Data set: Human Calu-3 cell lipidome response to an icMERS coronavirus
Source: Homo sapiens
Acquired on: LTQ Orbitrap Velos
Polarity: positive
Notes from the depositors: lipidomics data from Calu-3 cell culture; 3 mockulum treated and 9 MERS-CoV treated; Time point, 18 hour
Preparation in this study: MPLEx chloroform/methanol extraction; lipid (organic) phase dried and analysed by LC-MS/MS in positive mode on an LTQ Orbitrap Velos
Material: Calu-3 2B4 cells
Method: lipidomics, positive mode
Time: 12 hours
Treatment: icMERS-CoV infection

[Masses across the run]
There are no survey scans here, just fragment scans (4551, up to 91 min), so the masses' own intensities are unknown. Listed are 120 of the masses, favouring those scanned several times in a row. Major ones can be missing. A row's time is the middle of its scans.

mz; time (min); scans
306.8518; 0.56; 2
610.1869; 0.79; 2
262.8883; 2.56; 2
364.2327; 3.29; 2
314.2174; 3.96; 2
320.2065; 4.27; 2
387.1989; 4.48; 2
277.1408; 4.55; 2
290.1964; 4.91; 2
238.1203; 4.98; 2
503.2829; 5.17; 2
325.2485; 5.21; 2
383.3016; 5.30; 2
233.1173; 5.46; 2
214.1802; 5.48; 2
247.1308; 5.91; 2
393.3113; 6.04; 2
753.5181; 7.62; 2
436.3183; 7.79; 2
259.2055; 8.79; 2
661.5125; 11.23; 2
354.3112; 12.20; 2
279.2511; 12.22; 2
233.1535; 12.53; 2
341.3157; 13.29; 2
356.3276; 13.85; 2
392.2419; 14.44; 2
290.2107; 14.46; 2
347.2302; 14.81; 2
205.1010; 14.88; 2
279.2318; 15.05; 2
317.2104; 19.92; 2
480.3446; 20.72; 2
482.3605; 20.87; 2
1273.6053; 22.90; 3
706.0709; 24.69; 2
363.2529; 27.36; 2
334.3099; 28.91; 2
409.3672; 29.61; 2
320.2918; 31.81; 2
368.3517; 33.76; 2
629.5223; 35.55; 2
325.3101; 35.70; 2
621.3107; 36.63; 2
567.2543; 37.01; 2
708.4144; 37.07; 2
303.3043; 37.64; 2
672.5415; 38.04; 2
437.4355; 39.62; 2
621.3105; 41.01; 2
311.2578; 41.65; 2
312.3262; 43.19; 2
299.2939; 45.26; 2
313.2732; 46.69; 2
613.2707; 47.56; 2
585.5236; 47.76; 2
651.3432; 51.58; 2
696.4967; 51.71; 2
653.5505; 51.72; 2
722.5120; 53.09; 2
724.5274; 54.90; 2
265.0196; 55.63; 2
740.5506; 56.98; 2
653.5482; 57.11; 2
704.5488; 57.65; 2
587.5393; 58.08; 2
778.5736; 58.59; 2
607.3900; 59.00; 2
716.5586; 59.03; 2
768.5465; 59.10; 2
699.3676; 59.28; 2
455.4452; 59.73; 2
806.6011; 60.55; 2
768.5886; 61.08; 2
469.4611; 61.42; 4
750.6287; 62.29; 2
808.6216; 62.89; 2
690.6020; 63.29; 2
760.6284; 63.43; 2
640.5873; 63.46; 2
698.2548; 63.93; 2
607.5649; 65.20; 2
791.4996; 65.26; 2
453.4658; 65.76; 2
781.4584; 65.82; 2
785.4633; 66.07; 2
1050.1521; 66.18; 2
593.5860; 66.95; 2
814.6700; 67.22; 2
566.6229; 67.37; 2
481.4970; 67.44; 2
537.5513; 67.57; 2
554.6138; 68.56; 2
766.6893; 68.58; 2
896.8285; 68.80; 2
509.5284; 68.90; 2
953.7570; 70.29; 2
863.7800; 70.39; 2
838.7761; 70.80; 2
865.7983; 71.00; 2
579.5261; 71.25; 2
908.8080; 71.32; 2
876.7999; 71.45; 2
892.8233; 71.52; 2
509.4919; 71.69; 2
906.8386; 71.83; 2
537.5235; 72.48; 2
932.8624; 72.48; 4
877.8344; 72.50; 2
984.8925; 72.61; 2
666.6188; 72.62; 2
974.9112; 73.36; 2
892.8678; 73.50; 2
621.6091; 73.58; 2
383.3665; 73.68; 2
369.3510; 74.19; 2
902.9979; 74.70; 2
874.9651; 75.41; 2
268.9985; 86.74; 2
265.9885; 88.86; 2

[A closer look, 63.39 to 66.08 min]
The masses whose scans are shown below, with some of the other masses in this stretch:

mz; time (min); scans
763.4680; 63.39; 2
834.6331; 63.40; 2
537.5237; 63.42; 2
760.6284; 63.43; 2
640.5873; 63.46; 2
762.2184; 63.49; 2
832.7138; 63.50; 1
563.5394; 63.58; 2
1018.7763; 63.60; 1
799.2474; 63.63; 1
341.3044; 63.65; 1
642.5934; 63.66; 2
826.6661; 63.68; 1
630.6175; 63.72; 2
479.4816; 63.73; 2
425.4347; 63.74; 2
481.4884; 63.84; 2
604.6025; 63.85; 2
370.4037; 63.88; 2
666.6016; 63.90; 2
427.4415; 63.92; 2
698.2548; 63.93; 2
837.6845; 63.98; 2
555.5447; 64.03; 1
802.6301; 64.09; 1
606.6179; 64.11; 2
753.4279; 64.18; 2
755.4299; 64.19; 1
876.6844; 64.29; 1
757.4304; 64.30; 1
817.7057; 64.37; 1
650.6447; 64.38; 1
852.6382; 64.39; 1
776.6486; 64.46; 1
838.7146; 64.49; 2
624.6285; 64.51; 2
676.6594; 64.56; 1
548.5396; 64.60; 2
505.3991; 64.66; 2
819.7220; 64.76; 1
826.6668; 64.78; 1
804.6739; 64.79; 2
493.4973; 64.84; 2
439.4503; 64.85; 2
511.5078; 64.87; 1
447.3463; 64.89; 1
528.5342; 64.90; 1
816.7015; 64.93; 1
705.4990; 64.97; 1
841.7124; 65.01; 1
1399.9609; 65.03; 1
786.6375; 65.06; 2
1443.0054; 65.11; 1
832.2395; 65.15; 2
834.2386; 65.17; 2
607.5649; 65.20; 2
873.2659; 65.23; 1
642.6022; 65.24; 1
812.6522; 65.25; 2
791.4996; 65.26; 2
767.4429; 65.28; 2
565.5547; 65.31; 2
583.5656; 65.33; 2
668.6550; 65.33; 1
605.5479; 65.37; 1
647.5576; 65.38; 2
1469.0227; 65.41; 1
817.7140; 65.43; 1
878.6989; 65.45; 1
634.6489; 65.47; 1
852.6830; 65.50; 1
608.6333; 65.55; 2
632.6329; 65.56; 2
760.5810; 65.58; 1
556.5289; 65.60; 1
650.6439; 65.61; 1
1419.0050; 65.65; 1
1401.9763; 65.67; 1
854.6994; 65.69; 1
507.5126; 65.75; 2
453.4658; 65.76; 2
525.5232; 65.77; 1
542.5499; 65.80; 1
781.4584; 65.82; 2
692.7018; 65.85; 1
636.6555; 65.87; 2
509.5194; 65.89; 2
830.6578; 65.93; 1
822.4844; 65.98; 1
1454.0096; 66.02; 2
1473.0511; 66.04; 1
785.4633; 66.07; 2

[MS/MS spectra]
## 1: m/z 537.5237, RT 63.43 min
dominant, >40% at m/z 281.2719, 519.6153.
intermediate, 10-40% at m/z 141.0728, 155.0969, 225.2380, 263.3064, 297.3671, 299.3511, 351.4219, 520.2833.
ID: Best ion formula, uncertain: C35H69O3+. Another ion of the same compound would help confirm this. Some main peaks are unassigned, so the spectrum may be mixed.

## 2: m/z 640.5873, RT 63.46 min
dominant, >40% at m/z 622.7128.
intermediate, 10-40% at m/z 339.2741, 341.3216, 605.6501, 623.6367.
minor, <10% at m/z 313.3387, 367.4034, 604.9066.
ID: Best ion formula, uncertain: C39H78NO5+. This scan alone may not settle the call. Some main peaks are unassigned, so the spectrum may be mixed.

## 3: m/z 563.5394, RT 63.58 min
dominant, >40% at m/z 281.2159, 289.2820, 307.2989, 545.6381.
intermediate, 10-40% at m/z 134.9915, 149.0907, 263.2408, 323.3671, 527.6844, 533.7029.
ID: Best ion formula, uncertain: C37H71O3+. Some main peaks are unassigned, so the spectrum may be mixed.

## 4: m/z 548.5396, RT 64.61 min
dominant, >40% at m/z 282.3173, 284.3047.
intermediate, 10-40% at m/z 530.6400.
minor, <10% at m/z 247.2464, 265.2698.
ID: The ion is C36H70NO2+. This scan alone may not settle the call.

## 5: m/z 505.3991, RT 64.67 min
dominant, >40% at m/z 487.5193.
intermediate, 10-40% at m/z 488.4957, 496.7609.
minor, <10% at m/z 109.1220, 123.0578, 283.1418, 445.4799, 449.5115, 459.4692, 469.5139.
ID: Best ion formula, uncertain: C30H53N2O4+. This scan alone may not settle the call.

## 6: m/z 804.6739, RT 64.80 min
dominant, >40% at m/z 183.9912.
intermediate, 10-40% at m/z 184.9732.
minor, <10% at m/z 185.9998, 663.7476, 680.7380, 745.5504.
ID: Best ion formula, uncertain: C46H93NO7P+. What was isolated is the M+2 isotope of that ion.

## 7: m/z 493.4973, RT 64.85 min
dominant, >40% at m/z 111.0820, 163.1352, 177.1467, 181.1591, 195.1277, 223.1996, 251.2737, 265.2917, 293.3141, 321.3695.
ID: Best ion formula, uncertain: C33H65O2+. This scan alone may not settle the call. Some main peaks are unassigned, so the spectrum may be mixed.

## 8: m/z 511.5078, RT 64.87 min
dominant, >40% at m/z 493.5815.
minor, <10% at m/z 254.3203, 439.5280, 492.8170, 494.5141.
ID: The ion is C33H67O3+. This scan alone may not settle the call. Some main peaks are unassigned, so the spectrum may be mixed.

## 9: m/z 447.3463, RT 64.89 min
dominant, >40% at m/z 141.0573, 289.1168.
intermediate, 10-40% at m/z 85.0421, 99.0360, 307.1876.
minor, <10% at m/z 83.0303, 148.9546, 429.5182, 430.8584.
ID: Best ion formula, uncertain: C28H47O4+. This scan alone may not settle the call. Some main peaks are unassigned, so the spectrum may be mixed.

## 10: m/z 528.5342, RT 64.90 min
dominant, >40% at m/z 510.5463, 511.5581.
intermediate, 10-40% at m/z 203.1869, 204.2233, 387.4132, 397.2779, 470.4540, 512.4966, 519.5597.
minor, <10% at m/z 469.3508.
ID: Best ion formula, uncertain: C33H70NO3+. This scan alone may not settle the call. Some main peaks are unassigned, so the spectrum may be mixed.

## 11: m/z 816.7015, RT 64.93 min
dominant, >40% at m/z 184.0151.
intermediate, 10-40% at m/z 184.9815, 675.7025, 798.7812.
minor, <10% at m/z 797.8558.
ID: Tentatively the lipid SM 42:1;O2 (C47H95N2O6P, [M+H]+). What was isolated is the M+1 isotope of that ion.

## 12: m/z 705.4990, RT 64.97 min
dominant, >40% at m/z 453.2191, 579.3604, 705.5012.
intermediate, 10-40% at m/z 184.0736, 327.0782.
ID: Best ion formula, uncertain: C45H70O4P+. This scan alone may not settle the call.
Structure candidates for C45H69O4P [M+H]+, most likely first: tris(4-nonylphenyl) phosphate, CCCCCCCCCc1ccc(OP(=O)(Oc2ccc(CCCCCCCCC)cc2)Oc2ccc(CCCCCCCCC)cc2)cc1 0.05 | tris(2-nonylphenyl) phosphate, CCCCCCCCCc1ccccc1OP(=O)(Oc1ccccc1CCCCCCCCC)Oc1ccccc1CCCCCCCCC 0.05 | something else 0.90
Peak formulas, by exact mass: 327.0782 = C18H16O4P+ | 453.2191 = C27H34O4P+ | 579.3604 = C36H52O4P+ | 705.5012 = precursor

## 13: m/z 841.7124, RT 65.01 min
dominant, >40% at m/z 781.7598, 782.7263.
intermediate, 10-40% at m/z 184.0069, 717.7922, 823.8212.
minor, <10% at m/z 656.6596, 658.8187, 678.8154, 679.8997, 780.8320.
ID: Best ion formula, uncertain: C49H98N2O6P+. This scan alone may not settle the call.

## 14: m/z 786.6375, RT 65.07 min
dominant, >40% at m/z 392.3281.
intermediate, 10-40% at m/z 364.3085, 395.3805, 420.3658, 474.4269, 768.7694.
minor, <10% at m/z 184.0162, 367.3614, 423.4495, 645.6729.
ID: Tentatively the lipid PE O-40:2 (C45H88NO7P, [M+H]+). This scan alone may not settle the call.
Peak formulas, by exact mass: 184.0162 = C7H7NO3P+ | 392.3281 = C21H47NO3P+

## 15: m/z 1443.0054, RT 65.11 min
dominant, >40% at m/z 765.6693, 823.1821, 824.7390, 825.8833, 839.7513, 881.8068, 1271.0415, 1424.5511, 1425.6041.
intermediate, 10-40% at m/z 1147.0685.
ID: Best ion formula, uncertain: C79H146NO17P2+. Some main peaks are unassigned, so the spectrum may be mixed.

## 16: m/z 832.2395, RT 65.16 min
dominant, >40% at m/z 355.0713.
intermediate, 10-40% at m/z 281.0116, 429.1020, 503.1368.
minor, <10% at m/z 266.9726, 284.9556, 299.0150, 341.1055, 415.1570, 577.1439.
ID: Reads as siloxane background ion. This scan alone may not settle the call.

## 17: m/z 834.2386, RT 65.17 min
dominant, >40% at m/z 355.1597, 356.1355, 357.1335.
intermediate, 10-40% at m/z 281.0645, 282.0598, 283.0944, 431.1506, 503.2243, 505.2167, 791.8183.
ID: Reads as siloxane background ion. This scan alone may not settle the call.

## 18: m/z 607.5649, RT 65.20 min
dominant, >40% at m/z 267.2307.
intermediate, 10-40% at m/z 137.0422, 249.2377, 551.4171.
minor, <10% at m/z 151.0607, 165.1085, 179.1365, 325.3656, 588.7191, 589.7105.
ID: The ion is C39H75O4+. This scan alone may not settle the call.

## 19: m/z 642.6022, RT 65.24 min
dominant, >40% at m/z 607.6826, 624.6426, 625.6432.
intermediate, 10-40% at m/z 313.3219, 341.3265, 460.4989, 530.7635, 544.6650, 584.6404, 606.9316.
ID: Best ion formula, uncertain: C39H80NO5+.

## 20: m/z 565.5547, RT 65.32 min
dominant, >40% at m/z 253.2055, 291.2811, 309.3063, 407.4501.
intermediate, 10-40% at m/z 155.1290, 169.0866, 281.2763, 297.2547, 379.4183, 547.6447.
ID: By mass alone: 169.0866 C9H13O3+, 155.1290 C7H15N4+.

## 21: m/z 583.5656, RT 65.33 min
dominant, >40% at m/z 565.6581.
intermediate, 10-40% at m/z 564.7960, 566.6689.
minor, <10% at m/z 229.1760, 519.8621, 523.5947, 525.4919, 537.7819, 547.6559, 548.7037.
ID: The ion is C37H75O4+. This scan alone may not settle the call.

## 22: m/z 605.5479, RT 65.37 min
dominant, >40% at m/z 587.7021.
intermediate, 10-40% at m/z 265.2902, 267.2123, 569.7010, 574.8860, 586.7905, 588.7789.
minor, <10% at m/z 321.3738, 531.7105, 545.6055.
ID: Reads as inorganic or metal-containing ion.

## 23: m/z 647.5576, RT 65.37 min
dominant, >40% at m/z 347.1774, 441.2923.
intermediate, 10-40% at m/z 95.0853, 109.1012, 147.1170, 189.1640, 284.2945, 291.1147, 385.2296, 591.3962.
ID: The ion is C39H76NaO5+. This scan alone may not settle the call.

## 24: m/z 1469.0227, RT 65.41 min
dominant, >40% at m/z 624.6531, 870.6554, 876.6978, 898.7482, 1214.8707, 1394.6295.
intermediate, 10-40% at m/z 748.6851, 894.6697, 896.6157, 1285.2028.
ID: Best ion formula, uncertain: C81H148NO17P2+. This scan alone may not settle the call. Some main peaks are unassigned, so the spectrum may be mixed.

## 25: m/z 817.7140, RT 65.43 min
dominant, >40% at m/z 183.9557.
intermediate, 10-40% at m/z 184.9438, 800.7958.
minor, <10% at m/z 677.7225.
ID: Best ion formula, uncertain: C47H98N2O6P+. This scan alone may not settle the call.

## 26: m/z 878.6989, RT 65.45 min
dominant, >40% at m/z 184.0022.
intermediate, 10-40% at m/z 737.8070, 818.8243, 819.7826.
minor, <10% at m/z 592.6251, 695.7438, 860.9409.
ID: Best ion formula, uncertain: C52H97NO7P+. This scan alone may not settle the call.

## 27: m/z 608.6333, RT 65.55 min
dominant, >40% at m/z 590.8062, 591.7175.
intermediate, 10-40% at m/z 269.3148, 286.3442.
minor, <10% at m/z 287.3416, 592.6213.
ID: Best ion formula, uncertain: C40H82NO2+. Some main peaks are unassigned, so the spectrum may be mixed.

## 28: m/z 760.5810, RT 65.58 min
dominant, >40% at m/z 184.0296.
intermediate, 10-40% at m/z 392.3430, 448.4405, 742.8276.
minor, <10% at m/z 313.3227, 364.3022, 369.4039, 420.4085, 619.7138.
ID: Best ion formula, uncertain: C42H83NO8P+. This scan alone may not settle the call.

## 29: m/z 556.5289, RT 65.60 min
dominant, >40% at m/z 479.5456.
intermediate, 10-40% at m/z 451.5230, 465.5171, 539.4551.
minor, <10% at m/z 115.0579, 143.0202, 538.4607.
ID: Best ion formula, uncertain: C34H70NO4+. This scan alone may not settle the call.

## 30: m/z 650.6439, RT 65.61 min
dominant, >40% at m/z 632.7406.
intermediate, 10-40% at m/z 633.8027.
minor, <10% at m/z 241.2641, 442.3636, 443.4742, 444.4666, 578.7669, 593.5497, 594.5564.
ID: Best ion formula, uncertain: C42H84NO3+. This scan alone may not settle the call.

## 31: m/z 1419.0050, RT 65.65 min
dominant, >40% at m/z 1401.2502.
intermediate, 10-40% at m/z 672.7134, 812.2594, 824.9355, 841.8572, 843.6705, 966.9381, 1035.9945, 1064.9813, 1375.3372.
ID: Best ion formula, uncertain: C77H146NO17P2+. This scan alone may not settle the call. Some main peaks are unassigned, so the spectrum may be mixed.

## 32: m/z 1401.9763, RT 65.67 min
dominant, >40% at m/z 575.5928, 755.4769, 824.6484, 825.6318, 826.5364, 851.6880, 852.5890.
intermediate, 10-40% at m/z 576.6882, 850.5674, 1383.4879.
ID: Best ion formula, uncertain: C77H143O17P2+. Another ion of the same compound would help confirm this. Some main peaks are unassigned, so the spectrum may be mixed.

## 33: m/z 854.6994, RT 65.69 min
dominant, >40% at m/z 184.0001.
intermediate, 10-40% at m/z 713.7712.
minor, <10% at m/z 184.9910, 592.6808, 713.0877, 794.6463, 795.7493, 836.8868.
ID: Tentatively the lipid PC O-42:3 (C50H96NO7P, [M+H]+). This scan alone may not settle the call.
Peak formulas, by exact mass: 184.0001 = C3H7NO6P+

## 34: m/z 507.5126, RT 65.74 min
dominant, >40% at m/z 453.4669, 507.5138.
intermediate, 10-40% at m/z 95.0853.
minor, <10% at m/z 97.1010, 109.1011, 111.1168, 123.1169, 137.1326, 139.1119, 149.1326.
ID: Best ion formula, uncertain: C34H67O2+.
Peak formulas, by exact mass: 95.0853 = C7H11+ | 97.1010 = C7H13+ | 109.1011 = C8H13+ | 111.1168 = C8H15+ | 123.1169 = C9H15+ | 137.1326 = C10H17+ | 139.1119 = C9H15O+ | 149.1326 = C11H17+ | 453.4669 = C30H61O2+ (C4H6 lost) | 507.5138 = precursor

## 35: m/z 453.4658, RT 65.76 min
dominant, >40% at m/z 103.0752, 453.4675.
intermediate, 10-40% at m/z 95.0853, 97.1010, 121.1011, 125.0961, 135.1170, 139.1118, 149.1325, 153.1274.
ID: [M+H]+ of C30H60O2; a weak lead is methyl nonacosanoate, CCCCCCCCCCCCCCCCCCCCCCCCCCCCC(=O)OC or something close to it. Likely class: Fatty Acyls.
Structure candidates for C30H60O2 [M+H]+, most likely first: methyl nonacosanoate, CCCCCCCCCCCCCCCCCCCCCCCCCCCCC(=O)OC 0.37 | ethyl octacosanoate, CCCCCCCCCCCCCCCCCCCCCCCCCCCC(=O)OCC 0.06 | Octyl docosanoate, CCCCCCCCCCCCCCCCCCCCCC(=O)OCCCCCCCC 0.04 | something else 0.53
Peak formulas, by exact mass: 95.0853 = C7H11+ | 97.1010 = C7H13+ | 103.0752 = C5H11O2+ | 121.1011 = C9H13+ | 125.0961 = C8H13O+ | 135.1170 = C10H15+ | 139.1118 = C9H15O+ | 149.1325 = C11H17+ | 153.1274 = C10H17O+ | 453.4675 = precursor

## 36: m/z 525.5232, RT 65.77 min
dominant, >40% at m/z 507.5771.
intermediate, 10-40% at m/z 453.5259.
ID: Reads as inorganic or metal-containing ion.

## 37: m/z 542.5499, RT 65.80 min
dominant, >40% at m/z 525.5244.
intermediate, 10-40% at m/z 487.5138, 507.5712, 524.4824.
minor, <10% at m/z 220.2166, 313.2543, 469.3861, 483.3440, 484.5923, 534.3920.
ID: Best ion formula, uncertain: C34H72NO3+.
Peak formulas, by exact mass: 525.5244 = C34H69O3+ (NH3 lost)

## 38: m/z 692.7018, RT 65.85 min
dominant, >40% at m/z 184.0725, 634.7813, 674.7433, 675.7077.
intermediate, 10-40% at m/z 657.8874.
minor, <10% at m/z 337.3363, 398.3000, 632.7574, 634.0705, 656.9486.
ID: Reads as inorganic or metal-containing ion.

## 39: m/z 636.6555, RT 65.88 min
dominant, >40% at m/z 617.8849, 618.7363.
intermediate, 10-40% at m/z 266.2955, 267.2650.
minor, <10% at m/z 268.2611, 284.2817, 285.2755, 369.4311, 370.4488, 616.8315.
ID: Best ion formula, uncertain: C42H84NO2+. What was isolated is the M+2 isotope of that ion.

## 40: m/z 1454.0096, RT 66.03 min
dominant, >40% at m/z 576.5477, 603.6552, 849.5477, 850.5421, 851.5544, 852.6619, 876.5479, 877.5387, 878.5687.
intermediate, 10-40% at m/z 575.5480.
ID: Best ion formula, uncertain: C81H147O17P2+. Another ion of the same compound would help confirm this. Some main peaks are unassigned, so the spectrum may be mixed.

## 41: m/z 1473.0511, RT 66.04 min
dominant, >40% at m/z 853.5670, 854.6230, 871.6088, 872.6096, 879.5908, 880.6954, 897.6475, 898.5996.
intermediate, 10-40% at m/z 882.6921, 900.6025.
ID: Best ion formula, uncertain: C81H152NO17P2+. Some main peaks are unassigned, so the spectrum may be mixed.

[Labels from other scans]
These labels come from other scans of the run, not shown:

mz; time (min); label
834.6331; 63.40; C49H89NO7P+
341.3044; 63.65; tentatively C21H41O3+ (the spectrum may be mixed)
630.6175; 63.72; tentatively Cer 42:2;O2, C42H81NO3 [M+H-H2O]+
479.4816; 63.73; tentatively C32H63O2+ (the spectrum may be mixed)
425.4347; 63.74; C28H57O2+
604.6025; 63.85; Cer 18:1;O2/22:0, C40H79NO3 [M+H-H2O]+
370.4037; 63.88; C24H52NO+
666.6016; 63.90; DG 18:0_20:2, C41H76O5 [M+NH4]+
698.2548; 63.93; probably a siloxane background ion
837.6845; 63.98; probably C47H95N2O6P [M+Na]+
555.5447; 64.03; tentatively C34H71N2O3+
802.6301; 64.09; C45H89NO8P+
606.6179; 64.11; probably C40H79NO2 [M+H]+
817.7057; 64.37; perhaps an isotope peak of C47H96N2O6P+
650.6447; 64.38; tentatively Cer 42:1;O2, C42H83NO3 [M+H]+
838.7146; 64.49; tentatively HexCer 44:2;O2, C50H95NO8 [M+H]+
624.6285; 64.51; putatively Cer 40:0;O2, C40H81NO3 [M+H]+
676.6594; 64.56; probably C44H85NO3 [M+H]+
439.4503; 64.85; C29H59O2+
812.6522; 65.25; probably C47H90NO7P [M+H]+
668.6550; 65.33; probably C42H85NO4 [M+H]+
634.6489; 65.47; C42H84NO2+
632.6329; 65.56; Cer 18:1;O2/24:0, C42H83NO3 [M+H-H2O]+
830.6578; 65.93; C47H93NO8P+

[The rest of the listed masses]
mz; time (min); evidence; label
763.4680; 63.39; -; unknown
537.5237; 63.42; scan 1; tentatively C35H69O3+ (the spectrum may be mixed)
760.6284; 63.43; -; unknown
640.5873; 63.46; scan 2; tentatively C39H78NO5+ (the spectrum may be mixed)
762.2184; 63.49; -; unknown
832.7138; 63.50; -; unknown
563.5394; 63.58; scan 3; tentatively C37H71O3+ (the spectrum may be mixed)
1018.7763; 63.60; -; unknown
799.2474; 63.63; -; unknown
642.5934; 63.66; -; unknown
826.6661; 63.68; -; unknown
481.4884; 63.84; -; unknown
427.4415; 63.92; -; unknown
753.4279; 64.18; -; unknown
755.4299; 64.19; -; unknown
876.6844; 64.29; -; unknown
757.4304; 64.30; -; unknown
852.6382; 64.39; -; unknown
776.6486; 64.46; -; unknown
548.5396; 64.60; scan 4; probably C36H70NO2+
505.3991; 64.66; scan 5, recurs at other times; tentatively C30H53N2O4+ (perhaps background, or a peak's tail)
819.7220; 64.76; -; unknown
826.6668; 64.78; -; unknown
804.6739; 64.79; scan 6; perhaps an isotope peak of C46H93NO7P+
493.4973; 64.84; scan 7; tentatively C33H65O2+ (the spectrum may be mixed)
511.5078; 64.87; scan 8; probably C33H67O3+ (the spectrum may be mixed)
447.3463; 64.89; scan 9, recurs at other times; tentatively C28H47O4+ (the spectrum may be mixed) (perhaps background, or a peak's tail)
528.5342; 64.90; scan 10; tentatively C33H70NO3+ (the spectrum may be mixed)
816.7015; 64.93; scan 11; perhaps an isotope peak of C47H96N2O6P+
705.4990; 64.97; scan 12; tentatively C45H70O4P+
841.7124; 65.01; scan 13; tentatively C49H98N2O6P+
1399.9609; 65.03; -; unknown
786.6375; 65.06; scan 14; tentatively PE O-40:2, C45H88NO7P [M+H]+
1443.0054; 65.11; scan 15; tentatively C79H146NO17P2+ (the spectrum may be mixed)
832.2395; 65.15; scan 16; probably a siloxane background ion
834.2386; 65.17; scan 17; probably a siloxane background ion
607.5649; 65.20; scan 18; probably C39H75O4+
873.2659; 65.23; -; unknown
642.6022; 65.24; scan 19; tentatively C39H80NO5+
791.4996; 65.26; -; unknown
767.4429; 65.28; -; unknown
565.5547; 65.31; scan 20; unknown
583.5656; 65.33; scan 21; probably C37H75O4+
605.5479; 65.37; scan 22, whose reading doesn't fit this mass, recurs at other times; unknown (perhaps background, or a peak's tail)
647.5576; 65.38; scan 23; probably C39H76NaO5+
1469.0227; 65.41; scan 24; tentatively C81H148NO17P2+ (the spectrum may be mixed)
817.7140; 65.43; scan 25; tentatively C47H98N2O6P+
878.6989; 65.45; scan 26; tentatively C52H97NO7P+
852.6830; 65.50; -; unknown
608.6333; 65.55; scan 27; tentatively C40H82NO2+ (the spectrum may be mixed)
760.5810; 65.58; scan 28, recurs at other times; tentatively C42H83NO8P+ (perhaps background, or a peak's tail)
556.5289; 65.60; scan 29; tentatively C34H70NO4+
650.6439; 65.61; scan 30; tentatively C42H84NO3+
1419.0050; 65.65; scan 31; tentatively C77H146NO17P2+ (the spectrum may be mixed)
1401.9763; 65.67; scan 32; tentatively C77H143O17P2+ (the spectrum may be mixed)
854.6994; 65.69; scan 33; tentatively PC O-42:3, C50H96NO7P [M+H]+
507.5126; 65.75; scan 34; tentatively C34H67O2+
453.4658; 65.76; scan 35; tentatively methyl nonacosanoate or an isomer, C30H60O2 [M+H]+
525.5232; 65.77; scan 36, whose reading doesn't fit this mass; unknown
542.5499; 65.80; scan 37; tentatively C34H72NO3+
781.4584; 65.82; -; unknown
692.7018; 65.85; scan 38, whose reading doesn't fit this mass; unknown
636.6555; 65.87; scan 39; perhaps an isotope peak of C42H84NO2+
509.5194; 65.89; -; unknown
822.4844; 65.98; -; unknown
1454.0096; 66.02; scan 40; tentatively C81H147O17P2+ (the spectrum may be mixed)
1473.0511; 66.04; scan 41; tentatively C81H152NO17P2+ (the spectrum may be mixed)
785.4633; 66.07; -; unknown